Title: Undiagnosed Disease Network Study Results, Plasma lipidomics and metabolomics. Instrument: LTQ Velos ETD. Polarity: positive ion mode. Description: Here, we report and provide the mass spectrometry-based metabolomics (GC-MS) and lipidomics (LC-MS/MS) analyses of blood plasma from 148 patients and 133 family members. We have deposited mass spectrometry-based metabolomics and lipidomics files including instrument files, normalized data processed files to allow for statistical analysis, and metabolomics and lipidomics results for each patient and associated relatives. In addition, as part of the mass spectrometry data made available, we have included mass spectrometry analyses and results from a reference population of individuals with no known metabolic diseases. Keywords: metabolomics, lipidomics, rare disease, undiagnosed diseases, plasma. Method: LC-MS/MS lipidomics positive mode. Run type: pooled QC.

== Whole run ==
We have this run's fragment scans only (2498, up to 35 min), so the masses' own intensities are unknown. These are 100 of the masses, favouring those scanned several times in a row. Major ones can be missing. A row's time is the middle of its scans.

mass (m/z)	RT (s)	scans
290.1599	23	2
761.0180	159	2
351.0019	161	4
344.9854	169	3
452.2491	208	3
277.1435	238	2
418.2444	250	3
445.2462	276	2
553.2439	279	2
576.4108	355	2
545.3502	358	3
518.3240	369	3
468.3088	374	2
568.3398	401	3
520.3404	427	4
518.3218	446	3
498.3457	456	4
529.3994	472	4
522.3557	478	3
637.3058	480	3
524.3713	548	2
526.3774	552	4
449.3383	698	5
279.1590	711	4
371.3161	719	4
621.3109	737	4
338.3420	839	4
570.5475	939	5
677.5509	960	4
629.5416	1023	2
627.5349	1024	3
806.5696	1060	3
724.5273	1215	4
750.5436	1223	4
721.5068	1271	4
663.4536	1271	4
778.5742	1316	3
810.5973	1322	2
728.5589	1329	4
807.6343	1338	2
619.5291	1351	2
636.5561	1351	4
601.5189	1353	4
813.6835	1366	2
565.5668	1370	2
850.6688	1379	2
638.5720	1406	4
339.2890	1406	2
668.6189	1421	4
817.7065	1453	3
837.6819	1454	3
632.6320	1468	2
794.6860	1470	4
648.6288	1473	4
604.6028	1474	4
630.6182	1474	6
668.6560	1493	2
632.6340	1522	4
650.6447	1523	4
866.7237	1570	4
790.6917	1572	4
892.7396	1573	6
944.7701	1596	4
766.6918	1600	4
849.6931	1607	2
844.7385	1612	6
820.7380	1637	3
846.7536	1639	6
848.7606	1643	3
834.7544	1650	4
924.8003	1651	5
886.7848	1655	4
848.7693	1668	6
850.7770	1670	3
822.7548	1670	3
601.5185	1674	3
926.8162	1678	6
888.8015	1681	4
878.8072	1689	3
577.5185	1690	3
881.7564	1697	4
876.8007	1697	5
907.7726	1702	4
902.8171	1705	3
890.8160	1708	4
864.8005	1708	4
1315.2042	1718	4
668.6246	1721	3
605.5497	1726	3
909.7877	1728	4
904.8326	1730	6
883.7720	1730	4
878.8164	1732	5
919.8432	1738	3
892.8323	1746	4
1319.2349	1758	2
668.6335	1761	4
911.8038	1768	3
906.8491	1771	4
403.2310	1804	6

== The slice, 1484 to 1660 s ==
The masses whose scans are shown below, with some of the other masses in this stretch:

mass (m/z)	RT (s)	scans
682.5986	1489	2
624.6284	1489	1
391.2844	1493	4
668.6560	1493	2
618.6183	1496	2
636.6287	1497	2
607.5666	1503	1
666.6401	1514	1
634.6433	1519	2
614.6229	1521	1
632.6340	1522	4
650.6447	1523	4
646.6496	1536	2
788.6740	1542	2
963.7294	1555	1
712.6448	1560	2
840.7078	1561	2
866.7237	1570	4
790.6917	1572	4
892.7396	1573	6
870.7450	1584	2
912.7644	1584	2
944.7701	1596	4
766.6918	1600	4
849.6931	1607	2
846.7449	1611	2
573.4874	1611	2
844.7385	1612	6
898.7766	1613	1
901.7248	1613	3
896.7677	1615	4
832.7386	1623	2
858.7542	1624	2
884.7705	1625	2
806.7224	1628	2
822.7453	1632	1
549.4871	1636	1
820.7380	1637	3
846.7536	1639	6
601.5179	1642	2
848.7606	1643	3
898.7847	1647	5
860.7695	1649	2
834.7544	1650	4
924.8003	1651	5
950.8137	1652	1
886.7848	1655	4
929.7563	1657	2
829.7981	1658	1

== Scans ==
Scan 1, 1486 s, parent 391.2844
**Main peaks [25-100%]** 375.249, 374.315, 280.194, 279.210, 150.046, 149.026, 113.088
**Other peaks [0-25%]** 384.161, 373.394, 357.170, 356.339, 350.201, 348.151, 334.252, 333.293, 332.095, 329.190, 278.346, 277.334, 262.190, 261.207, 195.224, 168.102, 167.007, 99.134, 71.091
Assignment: Tentative composition C24H39O4+. Much of the strong signal is not assigned to this ion.

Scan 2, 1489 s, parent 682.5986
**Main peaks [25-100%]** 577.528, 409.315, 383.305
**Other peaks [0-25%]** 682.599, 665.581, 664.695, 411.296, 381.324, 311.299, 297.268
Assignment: Ion formula C41H80NO6+; adduct and structure open. A better scan would help confirm this.

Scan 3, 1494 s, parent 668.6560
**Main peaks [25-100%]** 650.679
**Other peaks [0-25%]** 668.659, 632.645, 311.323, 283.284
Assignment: Ion formula C42H86NO4+; adduct and structure open. A better scan would help confirm this. Much of the strong signal is not assigned to this ion.

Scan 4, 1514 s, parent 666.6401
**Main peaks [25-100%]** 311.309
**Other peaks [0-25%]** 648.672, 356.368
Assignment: Tentative composition C42H84NO4+. Much of the strong signal is not assigned to this ion.

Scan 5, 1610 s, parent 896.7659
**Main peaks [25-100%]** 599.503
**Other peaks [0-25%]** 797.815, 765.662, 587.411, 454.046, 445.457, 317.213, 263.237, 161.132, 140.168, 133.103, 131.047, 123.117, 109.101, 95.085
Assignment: [M+NH4]+ of TG 54:6, C57H98O6 (rule-based lipid annotation).
Assigned peaks: 599.503 C39H67O4+; 263.237 C18H31O+; 161.132 C12H17+; 123.117 C9H15+; 109.101 C8H13+; 95.085 C7H11+

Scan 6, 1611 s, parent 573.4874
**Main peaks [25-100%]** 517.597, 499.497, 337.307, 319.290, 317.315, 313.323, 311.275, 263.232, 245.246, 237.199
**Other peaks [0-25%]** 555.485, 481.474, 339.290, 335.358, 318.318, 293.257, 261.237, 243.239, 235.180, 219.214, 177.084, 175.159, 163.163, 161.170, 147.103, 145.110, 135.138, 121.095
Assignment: Tentative composition C37H65O4+.

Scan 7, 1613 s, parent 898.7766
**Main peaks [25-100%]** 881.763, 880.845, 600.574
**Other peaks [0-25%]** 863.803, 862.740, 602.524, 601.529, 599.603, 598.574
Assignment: Tentative composition C57H102NO6+. What was isolated is the M+2 isotope of that ion.

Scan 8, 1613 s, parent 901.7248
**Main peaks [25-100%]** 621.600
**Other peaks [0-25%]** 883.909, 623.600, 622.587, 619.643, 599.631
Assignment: Appears at about the same time as scan 5, and the two masses fit one molecule, C57H98O6, as [M+NH4]+ there and [M+Na]+ here. So this ion is probably C57H98NaO6+.
Assigned peaks: 623.600 C40H79O4+; 621.600 C44H77O+

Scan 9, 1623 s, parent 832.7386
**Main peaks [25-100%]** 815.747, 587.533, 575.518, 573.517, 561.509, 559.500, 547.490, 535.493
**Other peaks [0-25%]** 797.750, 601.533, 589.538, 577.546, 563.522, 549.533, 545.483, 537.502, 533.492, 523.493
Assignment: Tentative composition C52H98NO6+.

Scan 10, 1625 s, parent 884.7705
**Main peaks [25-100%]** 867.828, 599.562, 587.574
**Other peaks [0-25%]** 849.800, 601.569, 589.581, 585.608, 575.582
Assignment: Tentative composition C56H102NO6+. Much of the strong signal is not assigned to this ion.

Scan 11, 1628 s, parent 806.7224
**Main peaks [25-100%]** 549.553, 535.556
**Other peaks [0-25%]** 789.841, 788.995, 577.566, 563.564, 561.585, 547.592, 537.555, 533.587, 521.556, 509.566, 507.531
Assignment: Ion formula C50H96NO6+; adduct and structure open. A better scan would help confirm this.

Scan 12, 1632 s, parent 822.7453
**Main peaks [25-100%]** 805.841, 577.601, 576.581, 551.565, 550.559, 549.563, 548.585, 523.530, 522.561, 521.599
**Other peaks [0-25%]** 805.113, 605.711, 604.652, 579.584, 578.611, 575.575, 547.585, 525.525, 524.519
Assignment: Tentative composition C51H98NO6+. What was isolated is the M+2 isotope of that ion.

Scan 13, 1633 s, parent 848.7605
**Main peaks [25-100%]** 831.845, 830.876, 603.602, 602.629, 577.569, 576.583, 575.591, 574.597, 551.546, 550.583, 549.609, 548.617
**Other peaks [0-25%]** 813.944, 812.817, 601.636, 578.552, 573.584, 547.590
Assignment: Ion formula C53H100NO6+; adduct and structure open. What was isolated is the M+2 isotope of that ion.

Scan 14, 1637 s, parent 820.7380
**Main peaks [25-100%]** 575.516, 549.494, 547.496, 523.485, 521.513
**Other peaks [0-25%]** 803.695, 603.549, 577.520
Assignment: Ion formula C51H98NO6+; adduct and structure open. A better scan would help confirm this.

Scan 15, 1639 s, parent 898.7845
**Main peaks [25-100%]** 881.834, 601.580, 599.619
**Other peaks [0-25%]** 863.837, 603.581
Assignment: Ion formula C57H104NO6+; adduct and structure open. A better scan would help confirm this.

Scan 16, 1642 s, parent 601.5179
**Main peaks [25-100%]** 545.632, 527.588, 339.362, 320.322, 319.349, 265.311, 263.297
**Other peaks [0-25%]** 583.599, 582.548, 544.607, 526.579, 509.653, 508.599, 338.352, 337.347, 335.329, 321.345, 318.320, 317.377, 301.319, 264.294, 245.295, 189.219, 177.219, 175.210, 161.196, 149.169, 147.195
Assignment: Tentative composition C39H69O4+. A better scan would help confirm this.

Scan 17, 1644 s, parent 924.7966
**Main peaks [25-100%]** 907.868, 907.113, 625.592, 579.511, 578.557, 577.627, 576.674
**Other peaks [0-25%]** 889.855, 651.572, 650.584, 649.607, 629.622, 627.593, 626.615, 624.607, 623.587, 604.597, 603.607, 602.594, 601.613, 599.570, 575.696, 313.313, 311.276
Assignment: Ion formula C59H106NO6+; adduct and structure open. A better scan would help confirm this. Much of the strong signal is not assigned to this ion.

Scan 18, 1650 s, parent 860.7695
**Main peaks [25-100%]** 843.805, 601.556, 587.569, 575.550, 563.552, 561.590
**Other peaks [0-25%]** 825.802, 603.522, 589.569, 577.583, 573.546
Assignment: Tentative composition C54H102NO6+. A better scan would help confirm this.

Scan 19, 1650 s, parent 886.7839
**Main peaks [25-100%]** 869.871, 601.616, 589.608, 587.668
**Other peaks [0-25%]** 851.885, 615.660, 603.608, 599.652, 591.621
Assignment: Tentative composition C56H104NO6+.

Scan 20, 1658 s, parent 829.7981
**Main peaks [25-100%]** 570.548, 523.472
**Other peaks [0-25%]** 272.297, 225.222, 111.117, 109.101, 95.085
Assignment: By mass alone: 109.101 C8H13+, 95.085 C7H11+.

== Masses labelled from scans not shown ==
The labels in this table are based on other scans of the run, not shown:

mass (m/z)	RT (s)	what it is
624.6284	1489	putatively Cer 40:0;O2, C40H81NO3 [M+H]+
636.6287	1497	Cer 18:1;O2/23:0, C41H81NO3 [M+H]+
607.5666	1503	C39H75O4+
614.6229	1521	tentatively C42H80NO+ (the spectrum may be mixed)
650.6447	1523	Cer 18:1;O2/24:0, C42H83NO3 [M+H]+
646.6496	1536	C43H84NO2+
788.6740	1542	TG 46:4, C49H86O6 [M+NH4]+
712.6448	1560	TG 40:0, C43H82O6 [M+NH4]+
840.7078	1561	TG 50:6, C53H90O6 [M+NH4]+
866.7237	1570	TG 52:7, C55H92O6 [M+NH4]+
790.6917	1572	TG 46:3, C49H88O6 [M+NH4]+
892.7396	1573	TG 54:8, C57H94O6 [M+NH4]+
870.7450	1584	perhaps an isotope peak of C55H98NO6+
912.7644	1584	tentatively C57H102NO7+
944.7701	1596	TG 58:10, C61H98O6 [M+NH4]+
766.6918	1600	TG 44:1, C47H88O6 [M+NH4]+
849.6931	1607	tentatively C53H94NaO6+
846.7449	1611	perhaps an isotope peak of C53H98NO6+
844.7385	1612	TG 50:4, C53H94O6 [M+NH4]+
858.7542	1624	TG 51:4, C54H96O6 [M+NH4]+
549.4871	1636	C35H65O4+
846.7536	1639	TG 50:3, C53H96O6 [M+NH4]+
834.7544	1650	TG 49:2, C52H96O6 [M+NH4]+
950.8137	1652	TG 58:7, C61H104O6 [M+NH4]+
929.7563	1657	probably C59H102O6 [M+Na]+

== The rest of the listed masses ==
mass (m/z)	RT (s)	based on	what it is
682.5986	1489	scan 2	probably C41H80NO6+
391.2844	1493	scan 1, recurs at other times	tentatively C24H39O4+ (the spectrum may be mixed) (perhaps background, or a peak's tail)
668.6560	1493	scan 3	probably C42H86NO4+ (the spectrum may be mixed)
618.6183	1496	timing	probably [M+H-H2O]+ of the molecule that gives 636.6287 (Cer 18:1;O2/23:0)
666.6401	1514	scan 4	tentatively C42H84NO4+ (the spectrum may be mixed)
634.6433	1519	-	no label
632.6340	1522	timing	probably [M+H-H2O]+ of the molecule that gives 650.6447 (Cer 18:1;O2/24:0)
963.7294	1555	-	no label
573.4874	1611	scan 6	tentatively C37H65O4+
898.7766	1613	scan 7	perhaps an isotope peak of C57H102NO6+
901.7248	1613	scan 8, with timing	probably [M+Na]+ of the molecule that gives 896.7677 (TG 54:6)
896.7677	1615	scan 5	TG 54:6, C57H98O6 [M+NH4]+
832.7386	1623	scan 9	tentatively C52H98NO6+
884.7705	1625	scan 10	tentatively C56H102NO6+ (the spectrum may be mixed)
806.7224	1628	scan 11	probably C50H96NO6+
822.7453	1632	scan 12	perhaps an isotope peak of C51H98NO6+
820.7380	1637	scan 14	probably C51H98NO6+
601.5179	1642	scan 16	tentatively C39H69O4+
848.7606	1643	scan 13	perhaps an isotope peak of C53H100NO6+
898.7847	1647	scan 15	probably C57H104NO6+
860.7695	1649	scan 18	tentatively C54H102NO6+
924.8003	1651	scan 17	probably C59H106NO6+ (the spectrum may be mixed)
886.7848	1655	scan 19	tentatively C56H104NO6+
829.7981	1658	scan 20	no label

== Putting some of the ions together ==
- At 1497 s, 2 masses probably come from one molecule, Cer 18:1;O2/23:0 (C41H81NO3): 636.6287 [M+H]+ and 618.6183 [M+H-H2O]+.
- At 1523 s, 2 masses probably come from one molecule, Cer 18:1;O2/24:0 (C42H83NO3): 650.6447 [M+H]+ and 632.6340 [M+H-H2O]+.
- At 1615 s, 2 masses probably come from one molecule, TG 54:6 (C57H98O6): 896.7677 [M+NH4]+ and 901.7248 [M+Na]+.